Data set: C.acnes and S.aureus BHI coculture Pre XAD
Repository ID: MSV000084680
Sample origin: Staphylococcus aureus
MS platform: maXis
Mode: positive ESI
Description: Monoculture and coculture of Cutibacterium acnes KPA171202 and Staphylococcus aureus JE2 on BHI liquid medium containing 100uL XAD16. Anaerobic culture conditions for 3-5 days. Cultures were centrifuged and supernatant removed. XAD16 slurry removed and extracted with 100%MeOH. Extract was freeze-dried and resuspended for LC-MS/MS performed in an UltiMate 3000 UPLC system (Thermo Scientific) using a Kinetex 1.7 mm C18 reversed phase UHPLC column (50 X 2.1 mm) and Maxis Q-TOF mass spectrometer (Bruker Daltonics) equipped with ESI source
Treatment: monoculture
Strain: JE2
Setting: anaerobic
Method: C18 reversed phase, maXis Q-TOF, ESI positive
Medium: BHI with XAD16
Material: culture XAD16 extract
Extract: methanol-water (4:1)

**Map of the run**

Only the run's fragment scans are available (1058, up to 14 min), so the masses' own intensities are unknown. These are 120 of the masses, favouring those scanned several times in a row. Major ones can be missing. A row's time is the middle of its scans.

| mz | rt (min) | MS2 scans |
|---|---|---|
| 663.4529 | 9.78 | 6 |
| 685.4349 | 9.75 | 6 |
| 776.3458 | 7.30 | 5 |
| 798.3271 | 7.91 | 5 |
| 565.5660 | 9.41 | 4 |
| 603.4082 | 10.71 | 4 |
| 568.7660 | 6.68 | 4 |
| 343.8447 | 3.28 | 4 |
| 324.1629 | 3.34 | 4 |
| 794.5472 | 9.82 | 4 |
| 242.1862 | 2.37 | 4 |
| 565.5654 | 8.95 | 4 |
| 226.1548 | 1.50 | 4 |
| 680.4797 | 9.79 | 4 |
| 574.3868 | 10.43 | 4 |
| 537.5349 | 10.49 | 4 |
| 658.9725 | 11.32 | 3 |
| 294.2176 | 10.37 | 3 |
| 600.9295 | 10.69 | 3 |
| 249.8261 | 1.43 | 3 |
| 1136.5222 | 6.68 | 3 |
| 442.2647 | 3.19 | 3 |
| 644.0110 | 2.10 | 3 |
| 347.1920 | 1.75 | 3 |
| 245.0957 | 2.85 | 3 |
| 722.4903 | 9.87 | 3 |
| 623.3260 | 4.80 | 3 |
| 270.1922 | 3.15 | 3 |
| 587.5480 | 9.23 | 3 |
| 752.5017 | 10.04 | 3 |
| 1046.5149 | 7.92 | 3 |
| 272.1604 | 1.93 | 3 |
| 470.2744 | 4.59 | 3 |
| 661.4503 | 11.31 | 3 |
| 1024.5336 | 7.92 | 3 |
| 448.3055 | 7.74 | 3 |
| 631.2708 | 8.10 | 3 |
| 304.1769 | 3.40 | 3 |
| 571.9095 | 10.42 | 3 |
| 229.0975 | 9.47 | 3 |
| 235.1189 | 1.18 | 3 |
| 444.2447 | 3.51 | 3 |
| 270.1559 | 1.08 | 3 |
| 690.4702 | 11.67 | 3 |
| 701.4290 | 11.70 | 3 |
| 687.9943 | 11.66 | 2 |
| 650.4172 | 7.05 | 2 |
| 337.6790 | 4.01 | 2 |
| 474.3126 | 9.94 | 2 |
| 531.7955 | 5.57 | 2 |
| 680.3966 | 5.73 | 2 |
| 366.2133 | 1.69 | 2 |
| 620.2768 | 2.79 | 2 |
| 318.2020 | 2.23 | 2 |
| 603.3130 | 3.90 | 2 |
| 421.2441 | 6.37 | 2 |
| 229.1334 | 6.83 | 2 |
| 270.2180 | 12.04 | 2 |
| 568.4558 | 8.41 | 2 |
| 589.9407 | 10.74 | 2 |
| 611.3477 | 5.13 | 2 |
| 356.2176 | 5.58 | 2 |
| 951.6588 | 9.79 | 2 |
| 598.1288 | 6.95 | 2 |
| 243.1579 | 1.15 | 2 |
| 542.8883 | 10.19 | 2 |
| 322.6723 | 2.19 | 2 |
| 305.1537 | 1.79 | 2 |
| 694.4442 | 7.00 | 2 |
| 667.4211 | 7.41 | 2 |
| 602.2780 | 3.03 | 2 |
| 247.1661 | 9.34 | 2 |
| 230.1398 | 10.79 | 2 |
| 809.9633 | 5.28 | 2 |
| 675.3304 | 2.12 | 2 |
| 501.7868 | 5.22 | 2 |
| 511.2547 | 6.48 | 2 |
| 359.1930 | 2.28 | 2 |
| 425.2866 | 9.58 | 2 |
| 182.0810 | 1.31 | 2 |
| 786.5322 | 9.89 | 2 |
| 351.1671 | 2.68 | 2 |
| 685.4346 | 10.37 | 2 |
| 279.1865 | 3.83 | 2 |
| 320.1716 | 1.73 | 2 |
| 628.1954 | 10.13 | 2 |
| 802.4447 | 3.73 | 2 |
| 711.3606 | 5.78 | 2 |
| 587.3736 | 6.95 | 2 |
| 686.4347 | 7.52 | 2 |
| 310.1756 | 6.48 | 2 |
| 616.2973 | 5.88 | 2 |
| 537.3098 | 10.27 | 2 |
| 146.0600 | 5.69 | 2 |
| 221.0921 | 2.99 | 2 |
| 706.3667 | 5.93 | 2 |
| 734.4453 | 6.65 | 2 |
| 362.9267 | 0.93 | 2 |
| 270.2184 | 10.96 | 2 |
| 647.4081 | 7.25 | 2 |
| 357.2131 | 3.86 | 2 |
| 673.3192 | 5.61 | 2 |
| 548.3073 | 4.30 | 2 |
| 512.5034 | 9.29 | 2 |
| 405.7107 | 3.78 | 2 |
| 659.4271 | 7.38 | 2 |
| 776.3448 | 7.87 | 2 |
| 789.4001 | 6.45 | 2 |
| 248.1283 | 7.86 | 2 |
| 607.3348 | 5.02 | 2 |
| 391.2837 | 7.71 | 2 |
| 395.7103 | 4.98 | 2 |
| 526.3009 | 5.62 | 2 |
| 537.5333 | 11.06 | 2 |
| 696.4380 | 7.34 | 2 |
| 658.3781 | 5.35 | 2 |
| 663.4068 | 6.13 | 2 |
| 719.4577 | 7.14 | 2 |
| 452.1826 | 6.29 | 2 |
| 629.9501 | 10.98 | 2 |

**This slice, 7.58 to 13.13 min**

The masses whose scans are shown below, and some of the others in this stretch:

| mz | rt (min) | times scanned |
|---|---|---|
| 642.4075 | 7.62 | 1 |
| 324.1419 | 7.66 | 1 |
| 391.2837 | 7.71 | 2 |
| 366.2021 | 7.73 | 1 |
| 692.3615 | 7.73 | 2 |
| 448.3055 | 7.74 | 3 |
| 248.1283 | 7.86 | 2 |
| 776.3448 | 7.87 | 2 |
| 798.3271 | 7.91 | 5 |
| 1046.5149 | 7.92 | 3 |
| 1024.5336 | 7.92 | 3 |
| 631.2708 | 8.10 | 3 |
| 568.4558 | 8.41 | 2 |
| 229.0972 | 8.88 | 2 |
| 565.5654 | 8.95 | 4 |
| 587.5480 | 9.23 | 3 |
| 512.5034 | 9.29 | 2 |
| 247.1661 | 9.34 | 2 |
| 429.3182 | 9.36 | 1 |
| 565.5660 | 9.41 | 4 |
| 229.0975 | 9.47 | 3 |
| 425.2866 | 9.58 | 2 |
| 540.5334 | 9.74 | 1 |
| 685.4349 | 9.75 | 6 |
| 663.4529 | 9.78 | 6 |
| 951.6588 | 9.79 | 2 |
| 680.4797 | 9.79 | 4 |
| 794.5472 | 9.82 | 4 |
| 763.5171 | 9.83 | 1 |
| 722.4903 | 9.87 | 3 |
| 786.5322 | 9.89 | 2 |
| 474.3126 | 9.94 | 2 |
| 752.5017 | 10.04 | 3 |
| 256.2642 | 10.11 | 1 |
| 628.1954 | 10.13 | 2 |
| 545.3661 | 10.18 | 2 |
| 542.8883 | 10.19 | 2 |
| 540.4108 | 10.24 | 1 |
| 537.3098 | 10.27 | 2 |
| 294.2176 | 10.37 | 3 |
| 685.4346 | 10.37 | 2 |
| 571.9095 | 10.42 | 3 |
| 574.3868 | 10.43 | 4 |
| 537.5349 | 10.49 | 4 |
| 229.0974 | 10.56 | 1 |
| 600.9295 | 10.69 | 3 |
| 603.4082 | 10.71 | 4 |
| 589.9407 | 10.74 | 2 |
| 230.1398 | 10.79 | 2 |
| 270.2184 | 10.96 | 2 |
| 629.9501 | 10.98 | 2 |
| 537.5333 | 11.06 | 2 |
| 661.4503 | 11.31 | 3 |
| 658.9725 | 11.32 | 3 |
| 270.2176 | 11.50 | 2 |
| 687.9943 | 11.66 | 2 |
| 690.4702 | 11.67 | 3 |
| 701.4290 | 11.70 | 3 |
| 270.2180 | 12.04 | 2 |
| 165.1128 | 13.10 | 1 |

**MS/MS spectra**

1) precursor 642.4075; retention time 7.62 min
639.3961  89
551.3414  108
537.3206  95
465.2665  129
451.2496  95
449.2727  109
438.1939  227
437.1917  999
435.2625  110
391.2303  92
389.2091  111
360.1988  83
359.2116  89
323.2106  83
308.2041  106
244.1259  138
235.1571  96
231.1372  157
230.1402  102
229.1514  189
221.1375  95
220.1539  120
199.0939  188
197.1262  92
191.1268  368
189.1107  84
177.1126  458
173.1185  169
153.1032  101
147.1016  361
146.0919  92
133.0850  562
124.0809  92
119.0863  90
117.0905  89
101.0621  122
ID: Losses from the precursor: C3H9NO2 to 551.3414. Small ions: 146.0919 C5H12N3O2+, 119.0863 C9H11+.

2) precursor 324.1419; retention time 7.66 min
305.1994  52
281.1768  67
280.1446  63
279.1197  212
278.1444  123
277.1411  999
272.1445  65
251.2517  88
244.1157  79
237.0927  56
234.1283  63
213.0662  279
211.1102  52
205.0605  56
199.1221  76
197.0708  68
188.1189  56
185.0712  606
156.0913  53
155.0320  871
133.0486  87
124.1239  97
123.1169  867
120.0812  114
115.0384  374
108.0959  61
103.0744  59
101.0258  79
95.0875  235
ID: C14H23NNaO6+; most likely C14H23NO6 as [M+Na]+. No structure assigned. Estimated probability 0.82.
Assigned peaks: 279.1197 = C13H20NaO5+; 244.1157 = C9H19NNaO5+; 155.0320 = C5H8NaO4+; 133.0486 = C5H9O4+; 123.1169 = C9H15+; 120.0812 = C8H10N+; 115.0384 = C5H7O3+; 103.0744 = C5H11O2+

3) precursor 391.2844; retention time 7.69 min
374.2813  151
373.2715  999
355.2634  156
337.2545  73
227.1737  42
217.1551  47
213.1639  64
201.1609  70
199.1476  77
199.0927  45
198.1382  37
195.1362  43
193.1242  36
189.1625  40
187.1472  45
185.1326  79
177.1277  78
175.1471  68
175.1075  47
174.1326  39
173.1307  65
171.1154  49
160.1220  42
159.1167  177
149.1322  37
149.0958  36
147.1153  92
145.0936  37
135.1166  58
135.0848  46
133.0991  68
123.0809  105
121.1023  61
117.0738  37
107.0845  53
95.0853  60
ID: Tentatively CC(CCC(=O)O)C1CCC2C3CC(=O)C4CC(O)CCC4(C)C3CCC12C or a related isomer (C24H38O4, [M+H]+). Estimated probability 0.56. Class: Steroids and steroid derivatives.
Possible structures for C24H38O4 [M+H]+ (probability): CC(CCC(=O)O)C1CCC2C3CC(=O)C4CC(O)CCC4(C)C3CCC12C, p=0.26; 3a,7k-chenodeoxy-cholic-acid, CC(CCC(=O)O)C1CCC2C3C(=O)CC4CC(O)CCC4(C)C3CCC12C, p=0.06; 3beta-Hydroxy-11-oxo-5beta-cholan-24-oic Acid, CC(CCC(=O)O)C1CCC2C3CCC4CC(O)CCC4(C)C3C(=O)CC12C, p=0.04; other, p=0.64
Assigned peaks: 374.2813 = C24H38O3+•; 373.2715 = C24H37O3+; 355.2634 = C24H35O2+; 337.2545 = C24H33O+; 213.1639 = C16H21+; 199.1476 = C15H19+; 187.1472 = C14H19+; 185.1326 = C14H17+; 177.1277 = C12H17O+; 175.1471 = C13H19+; 159.1167 = C12H15+; 135.1166 = C10H15+; 123.0809 = C8H11O+; 107.0845 = C8H11+; 95.0853 = C7H11+

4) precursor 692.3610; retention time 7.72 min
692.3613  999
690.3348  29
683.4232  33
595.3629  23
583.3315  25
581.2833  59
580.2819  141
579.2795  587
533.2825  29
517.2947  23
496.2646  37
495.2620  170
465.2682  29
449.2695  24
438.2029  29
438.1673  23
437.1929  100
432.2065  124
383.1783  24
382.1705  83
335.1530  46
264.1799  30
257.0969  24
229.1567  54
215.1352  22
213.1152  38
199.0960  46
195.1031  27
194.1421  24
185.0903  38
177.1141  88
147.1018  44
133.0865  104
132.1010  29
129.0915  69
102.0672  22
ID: C35H51N5NaO8+; most likely C35H51N5O8 as [M+Na]+. No structure assigned. Estimated probability 0.90. Class: Polypeptides. Another ion of the same compound would help confirm this.
Assigned peaks: 692.3613 = precursor; 583.3315 = C31H48N2NaO7+; 229.1567 = C14H22NaO+; 185.0903 = C6H14N2NaO3+; 147.1018 = C7H15O3+; 132.1010 = C6H14NO2+; 129.0915 = C7H13O2+

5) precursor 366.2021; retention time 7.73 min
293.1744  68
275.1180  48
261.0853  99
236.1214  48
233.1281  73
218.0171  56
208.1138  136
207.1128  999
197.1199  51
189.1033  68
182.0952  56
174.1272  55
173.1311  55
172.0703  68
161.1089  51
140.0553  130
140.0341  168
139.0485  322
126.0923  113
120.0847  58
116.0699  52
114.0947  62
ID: C18H28N3O5+; most likely C18H27N3O5 as [M+H]+. No structure assigned. Estimated probability 0.91. Class: Carboxylic acids and derivatives.
Assigned peaks: 293.1744 = C17H25O4+; 233.1281 = C13H17N2O2+; 207.1128 = C11H15N2O2+; 182.0952 = C13H12N+; 174.1272 = C12H16N+; 173.1311 = C13H17+; 140.0553 = C3H10NO5+; 140.0341 = C6H6NO3+; 126.0923 = C7H12NO+; 116.0699 = C5H10NO2+

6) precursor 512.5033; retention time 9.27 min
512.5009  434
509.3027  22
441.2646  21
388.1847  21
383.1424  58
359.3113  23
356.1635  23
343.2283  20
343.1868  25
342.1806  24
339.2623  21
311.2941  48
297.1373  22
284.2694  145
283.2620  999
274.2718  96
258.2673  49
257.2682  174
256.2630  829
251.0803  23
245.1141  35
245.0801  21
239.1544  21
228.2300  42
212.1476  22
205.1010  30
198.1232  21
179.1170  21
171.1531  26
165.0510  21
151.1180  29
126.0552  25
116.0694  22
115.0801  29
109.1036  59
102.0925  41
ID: Composition C32H66NO3+; not identified further. A better scan would help confirm this. Estimated probability 0.97.
Possible structures for C32H65NO3 [M+H]+ (probability): 2-[dodecyl(2-hydroxyethyl)amino]ethyl hexadecanoate, CCCCCCCCCCCCCCCC(=O)OCCN(CCO)CCCCCCCCCCCC, p=0.10; other, p=0.90
Assigned peaks: 512.5009 = precursor; 311.2941 = C20H39O2+; 283.2620 = C18H35O2+; 256.2630 = C16H34NO+

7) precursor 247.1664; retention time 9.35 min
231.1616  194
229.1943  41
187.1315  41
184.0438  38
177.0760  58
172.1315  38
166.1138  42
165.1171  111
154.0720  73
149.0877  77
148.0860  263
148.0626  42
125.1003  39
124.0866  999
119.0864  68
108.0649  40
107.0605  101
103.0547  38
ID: Composition C12H19N6+; not identified further. A better scan would help confirm this. Estimated probability 0.97.
Assigned peaks: 148.0860 = C8H10N3+; 148.0626 = C6H6N5+; 124.0866 = C6H10N3+; 107.0605 = C6H7N2+

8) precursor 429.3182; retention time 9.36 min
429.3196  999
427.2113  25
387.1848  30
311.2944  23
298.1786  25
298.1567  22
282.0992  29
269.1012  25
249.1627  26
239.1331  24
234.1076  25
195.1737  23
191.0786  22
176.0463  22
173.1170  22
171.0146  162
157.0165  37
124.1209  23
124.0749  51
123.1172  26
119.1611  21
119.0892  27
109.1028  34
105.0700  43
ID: Small ions: 123.1172 C9H15+, 105.0700 C8H9+.

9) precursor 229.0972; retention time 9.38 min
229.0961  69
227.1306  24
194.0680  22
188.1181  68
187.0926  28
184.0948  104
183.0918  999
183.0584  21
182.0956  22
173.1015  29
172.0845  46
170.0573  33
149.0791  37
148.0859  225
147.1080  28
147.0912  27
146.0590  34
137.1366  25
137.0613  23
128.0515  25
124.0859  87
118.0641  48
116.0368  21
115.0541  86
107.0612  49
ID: Best ion formula, uncertain: C13H13N2O2+. The call may need more than this one scan. Estimated probability 0.83.
Possible structures for C13H12N2O2 [M+H]+ (probability): CC1=NC(C(=O)O)Cc2c1[nH]c1ccccc21, p=0.43; other, p=0.57
Assigned peaks: 229.0961 = precursor; 183.0918 = C12H11N2+; 118.0641 = C8H8N+; 115.0541 = C9H7+; 107.0612 = C6H7N2+

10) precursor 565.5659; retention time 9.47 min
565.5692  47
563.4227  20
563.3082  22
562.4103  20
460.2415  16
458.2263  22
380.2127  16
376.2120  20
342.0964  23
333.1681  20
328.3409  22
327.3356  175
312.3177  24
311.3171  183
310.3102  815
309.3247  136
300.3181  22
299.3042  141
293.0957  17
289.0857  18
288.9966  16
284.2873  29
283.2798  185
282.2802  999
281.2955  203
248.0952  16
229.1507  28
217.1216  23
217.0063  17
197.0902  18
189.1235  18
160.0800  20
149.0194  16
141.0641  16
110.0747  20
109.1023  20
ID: Likely N-[2-(hexadecanoylamino)ethyl]octadecanamide, CCCCCCCCCCCCCCCCCC(=O)NCCNC(=O)CCCCCCCCCCCCCCC or a close isomer (C36H72N2O2, [M+H]+). Estimated probability 0.72.
Assigned peaks: 565.5692 = precursor; 327.3356 = C20H43N2O+; 310.3102 = C20H40NO+; 309.3247 = C20H41N2+; 299.3042 = C18H39N2O+; 282.2802 = C18H36NO+; 281.2955 = C18H37N2+

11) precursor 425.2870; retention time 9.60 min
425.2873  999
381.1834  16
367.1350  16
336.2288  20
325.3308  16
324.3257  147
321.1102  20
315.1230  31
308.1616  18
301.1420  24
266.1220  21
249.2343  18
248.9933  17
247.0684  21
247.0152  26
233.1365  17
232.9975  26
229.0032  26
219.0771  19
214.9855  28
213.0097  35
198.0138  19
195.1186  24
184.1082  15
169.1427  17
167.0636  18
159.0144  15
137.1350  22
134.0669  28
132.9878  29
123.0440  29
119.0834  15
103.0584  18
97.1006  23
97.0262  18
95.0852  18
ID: Small ions: 97.1006 C7H13+, 95.0852 C7H11+.

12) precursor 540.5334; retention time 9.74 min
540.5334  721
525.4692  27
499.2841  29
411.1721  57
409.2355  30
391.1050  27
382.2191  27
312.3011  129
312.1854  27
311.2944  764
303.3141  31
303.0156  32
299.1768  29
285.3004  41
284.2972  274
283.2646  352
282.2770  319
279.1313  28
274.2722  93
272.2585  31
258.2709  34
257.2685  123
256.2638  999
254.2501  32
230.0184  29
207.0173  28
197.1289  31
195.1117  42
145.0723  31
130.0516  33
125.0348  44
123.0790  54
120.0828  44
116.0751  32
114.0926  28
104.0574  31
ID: Composition C34H70NO3+; not identified further. Estimated probability 0.99.
Assigned peaks: 540.5334 = precursor; 311.2944 = C20H39O2+; 283.2646 = C18H35O2+; 282.2770 = C18H36NO+; 274.2722 = C16H36NO2+; 256.2638 = C16H34NO+

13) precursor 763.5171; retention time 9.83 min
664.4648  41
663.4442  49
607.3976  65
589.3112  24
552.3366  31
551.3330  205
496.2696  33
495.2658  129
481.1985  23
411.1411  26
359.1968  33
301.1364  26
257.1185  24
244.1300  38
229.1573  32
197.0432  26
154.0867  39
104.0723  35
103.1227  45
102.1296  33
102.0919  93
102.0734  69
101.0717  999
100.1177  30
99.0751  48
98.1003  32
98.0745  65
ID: Small ions: 102.0919 C5H12NO+, 101.0717 C4H9N2O+.

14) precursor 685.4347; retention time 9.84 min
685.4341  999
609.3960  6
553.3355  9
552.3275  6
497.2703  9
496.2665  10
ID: Best ion formula, uncertain: C42H63NaO4P+. Another ion of the same compound would help confirm this.

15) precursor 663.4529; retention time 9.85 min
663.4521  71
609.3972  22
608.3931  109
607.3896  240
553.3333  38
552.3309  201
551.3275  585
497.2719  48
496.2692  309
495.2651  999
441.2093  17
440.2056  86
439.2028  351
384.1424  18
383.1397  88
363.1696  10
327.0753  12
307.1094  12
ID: Level 2: Tris(2,4-di-tert-butylphenyl)phosphate | C42H63O4P | [M+H]+ | CC(C)(C)c1ccc(OP(=O)(Oc2ccc(C(C)(C)C)cc2C(C)(C)C)Oc2ccc(C(C)(C)C)cc2C(C)(C)C)c(C(C)(C)C)c1. Class: Organic acids and derivatives / Organic phosphoric acids and derivatives.
Assigned peaks: 663.4521 = precursor; 607.3896 = C38H56O4P+; 551.3275 = C34H48O4P+; 495.2651 = C30H40O4P+; 439.2028 = C26H32O4P+; 383.1397 = C22H24O4P+

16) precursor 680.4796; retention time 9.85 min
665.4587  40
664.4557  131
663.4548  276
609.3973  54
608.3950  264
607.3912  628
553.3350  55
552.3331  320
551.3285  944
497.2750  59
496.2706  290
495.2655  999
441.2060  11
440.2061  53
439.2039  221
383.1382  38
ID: Elutes with scan 15, and together they fit one molecule, C42H63O4P, as [M+H]+ there and [M+NH4]+ here. [M+NH4]+ of C42H63O4P, probably Tris(2,4-di-tert-butylphenyl)phosphate, CC(C)(C)c1ccc(OP(=O)(Oc2ccc(C(C)(C)C)cc2C(C)(C)C)Oc2ccc(C(C)(C)C)cc2C(C)(C)C)c(C(C)(C)C)c1. Estimated probability 0.80. Class: Organic phosphoric acids and derivatives.
Possible structures for C42H63O4P [M+NH4]+ (probability): Tris(2,4-di-tert-butylphenyl)phosphate, CC(C)(C)c1ccc(OP(=O)(Oc2ccc(C(C)(C)C)cc2C(C)(C)C)Oc2ccc(C(C)(C)C)cc2C(C)(C)C)c(C(C)(C)C)c1, p=0.80; other, p=0.20
Assigned peaks: 663.4548 = C42H64O4P+; 607.3912 = C38H56O4P+; 551.3285 = C34H48O4P+; 495.2655 = C30H40O4P+; 439.2039 = C26H32O4P+

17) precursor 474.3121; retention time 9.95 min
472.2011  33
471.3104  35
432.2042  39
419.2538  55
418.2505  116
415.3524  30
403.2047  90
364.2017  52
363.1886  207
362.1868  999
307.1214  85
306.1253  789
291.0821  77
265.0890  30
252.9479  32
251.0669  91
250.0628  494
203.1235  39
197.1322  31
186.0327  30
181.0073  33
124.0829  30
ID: Best ion formula, uncertain: C28H45NO3P+. Estimated probability 0.72. Class: Benzene and substituted derivatives.
Possible structures for C28H44NO3P [M+H]+ (probability): CC(C)(C)c1ccc(OP(N)(=O)Oc2ccc(C(C)(C)C)cc2C(C)(C)C)c(C(C)(C)C)c1 (in silico), p=0.18; other, p=0.82
Assigned peaks: 418.2505 = C24H37NO3P+; 364.2017 = C20H31NO3P+; 362.1868 = C20H29NO3P+; 306.1253 = C16H21NO3P+; 250.0628 = C12H13NO3P+

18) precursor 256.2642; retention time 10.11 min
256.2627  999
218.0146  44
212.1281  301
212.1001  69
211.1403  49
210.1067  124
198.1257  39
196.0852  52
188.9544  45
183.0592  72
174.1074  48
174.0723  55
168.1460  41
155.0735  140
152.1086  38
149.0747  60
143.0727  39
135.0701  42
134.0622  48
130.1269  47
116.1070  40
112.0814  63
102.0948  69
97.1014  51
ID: Best ion formula, uncertain: C16H34NO+. A better scan would help confirm this.

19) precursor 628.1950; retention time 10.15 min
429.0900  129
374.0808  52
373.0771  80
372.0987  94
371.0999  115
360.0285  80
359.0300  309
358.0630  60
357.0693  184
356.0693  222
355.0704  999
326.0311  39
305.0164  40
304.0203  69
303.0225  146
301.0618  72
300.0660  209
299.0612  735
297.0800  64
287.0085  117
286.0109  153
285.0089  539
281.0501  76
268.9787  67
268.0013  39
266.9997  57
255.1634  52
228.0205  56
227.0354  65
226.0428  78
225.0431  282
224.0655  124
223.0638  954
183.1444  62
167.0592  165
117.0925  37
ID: Reads as siloxane background ion. Estimated probability 0.95.

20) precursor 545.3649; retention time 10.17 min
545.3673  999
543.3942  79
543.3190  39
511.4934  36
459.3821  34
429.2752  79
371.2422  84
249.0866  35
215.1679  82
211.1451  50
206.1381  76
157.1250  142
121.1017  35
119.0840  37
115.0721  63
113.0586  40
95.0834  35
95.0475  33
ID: Best ion formula, uncertain: C27H54NaO9+. Another ion of the same compound would help confirm this.

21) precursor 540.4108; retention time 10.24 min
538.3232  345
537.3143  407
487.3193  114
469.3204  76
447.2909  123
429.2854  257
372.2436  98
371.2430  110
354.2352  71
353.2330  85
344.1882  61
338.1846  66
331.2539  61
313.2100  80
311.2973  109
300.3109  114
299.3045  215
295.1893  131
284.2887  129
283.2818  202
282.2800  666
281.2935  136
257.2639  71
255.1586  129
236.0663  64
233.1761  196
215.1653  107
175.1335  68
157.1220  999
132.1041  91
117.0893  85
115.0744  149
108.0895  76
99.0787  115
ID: Best ion formula, uncertain: C27H58NO9+. A better scan would help confirm this. Estimated probability 0.69.
Assigned peaks: 295.1893 = C17H27O4+; 282.2800 = C18H36NO+; 255.1586 = C14H23O4+; 233.1761 = C12H25O4+; 215.1653 = C12H23O3+; 175.1335 = C9H19O3+; 157.1220 = C9H17O2+; 115.0744 = C6H11O2+

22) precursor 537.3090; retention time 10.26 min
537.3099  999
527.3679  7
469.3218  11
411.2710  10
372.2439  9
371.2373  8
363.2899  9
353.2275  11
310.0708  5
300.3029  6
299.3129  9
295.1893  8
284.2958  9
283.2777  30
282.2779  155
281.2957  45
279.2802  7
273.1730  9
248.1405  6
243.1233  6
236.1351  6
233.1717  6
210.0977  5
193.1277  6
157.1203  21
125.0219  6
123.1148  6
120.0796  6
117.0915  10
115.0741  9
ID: Best ion formula, uncertain: C31H47NaO4P+. Another ion of the same compound would help confirm this.

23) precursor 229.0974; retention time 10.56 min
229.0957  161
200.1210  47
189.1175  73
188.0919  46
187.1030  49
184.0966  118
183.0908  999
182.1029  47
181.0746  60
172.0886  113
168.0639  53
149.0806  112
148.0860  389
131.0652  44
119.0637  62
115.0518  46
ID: Best ion formula, uncertain: C13H13N2O2+. The call may need more than this one scan. Estimated probability 0.83.
Possible structures for C13H12N2O2 [M+H]+ (probability): CC1=NC(C(=O)O)Cc2c1[nH]c1ccccc21, p=0.43; other, p=0.57
Assigned peaks: 229.0957 = precursor; 183.0908 = C12H11N2+; 181.0746 = C12H9N2+; 172.0886 = C12H12O+•

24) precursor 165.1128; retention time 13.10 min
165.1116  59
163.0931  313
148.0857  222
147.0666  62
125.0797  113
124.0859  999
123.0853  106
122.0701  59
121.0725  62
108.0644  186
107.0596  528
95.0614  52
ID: Composition C8H13N4+; not identified further. Estimated probability 1.00.
Assigned peaks: 165.1116 = precursor; 148.0857 = C8H10N3+; 124.0859 = C6H10N3+; 122.0701 = C6H8N3+; 107.0596 = C6H7N2+

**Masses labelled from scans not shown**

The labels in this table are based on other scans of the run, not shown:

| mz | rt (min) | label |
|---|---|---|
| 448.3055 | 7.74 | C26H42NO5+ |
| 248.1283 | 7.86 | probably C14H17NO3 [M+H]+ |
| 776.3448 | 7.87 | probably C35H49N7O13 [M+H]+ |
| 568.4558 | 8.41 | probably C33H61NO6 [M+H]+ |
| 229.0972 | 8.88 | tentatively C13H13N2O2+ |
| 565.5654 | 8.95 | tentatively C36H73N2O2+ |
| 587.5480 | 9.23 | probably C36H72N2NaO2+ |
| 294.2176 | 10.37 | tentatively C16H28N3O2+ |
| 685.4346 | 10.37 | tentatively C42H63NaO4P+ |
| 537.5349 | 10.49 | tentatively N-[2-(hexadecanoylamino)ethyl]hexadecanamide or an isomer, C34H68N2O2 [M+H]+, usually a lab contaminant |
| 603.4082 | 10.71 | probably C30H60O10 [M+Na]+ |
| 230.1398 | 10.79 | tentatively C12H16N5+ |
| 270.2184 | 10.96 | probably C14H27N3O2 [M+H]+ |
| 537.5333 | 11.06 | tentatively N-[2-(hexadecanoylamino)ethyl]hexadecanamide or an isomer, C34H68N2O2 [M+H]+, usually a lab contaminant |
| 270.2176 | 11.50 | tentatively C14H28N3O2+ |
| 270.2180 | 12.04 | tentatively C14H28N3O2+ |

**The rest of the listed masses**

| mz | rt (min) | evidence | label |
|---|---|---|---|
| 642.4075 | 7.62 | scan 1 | unassigned |
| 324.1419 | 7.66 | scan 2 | probably C14H23NO6 [M+Na]+ |
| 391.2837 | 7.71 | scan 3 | tentatively CC(CCC(=O)O)C1CCC2C3CC(=O)C4CC(O)CCC4(C)C3CCC12C or an isomer, C24H38O4 [M+H]+ |
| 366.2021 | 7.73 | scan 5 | probably C18H27N3O5 [M+H]+ |
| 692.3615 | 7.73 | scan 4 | probably C35H51N5O8 [M+Na]+ |
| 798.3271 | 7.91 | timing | probably [M+Na]+ of the molecule that gives 776.3448 (C35H49N7O13) |
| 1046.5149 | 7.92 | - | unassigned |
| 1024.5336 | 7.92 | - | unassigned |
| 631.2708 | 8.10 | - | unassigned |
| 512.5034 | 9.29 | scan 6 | probably C32H66NO3+ |
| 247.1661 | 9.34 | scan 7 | probably C12H19N6+ |
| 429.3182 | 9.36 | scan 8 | unassigned |
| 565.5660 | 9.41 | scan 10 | likely N-[2-(hexadecanoylamino)ethyl]octadecanamide or an isomer, C36H72N2O2 [M+H]+, usually a lab contaminant |
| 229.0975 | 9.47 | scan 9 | tentatively C13H13N2O2+ |
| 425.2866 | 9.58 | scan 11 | unassigned |
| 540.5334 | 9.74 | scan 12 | C34H70NO3+ |
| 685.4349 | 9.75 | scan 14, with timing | probably [M+Na]+ of the molecule that gives 663.4529 (putatively Tris(2,4-di-tert-butylphenyl)phosphate), usually a lab contaminant |
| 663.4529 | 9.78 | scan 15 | putatively Tris(2,4-di-tert-butylphenyl)phosphate, C42H63O4P [M+H]+, usually a lab contaminant |
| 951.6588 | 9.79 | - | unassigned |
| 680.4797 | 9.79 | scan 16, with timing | probably [M+NH4]+ of the molecule that gives 663.4529 (putatively Tris(2,4-di-tert-butylphenyl)phosphate), usually a lab contaminant |
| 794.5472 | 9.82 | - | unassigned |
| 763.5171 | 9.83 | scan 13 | unassigned |
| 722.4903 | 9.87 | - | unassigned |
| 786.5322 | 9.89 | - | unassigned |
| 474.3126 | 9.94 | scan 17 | tentatively C28H45NO3P+ |
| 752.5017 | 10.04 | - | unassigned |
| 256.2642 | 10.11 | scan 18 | tentatively C16H34NO+ |
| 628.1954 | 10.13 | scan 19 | probably a siloxane background ion |
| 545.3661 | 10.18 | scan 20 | tentatively C27H54NaO9+ |
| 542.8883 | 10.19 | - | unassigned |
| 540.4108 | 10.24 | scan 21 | tentatively C27H58NO9+ |
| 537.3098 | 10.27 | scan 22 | tentatively C31H47NaO4P+ |
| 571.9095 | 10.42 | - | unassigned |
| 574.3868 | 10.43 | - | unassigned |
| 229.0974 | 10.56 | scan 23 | tentatively C13H13N2O2+ |
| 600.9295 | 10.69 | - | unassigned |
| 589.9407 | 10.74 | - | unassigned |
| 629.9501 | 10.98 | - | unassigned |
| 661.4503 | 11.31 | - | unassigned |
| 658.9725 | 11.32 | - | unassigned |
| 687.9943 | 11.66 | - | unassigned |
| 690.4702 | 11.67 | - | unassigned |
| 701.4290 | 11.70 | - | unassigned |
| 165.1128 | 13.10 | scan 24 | C8H13N4+ |

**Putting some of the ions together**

- At 7.87 min, 2 masses probably come from one molecule, C35H49N7O13: 776.3448 [M+H]+ and 798.3271 [M+Na]+.
- At 9.78 min, 3 masses probably come from one molecule, putatively Tris(2,4-di-tert-butylphenyl)phosphate (C42H63O4P), usually a lab contaminant: 663.4529 [M+H]+, 685.4349 [M+Na]+ and 680.4797 [M+NH4]+.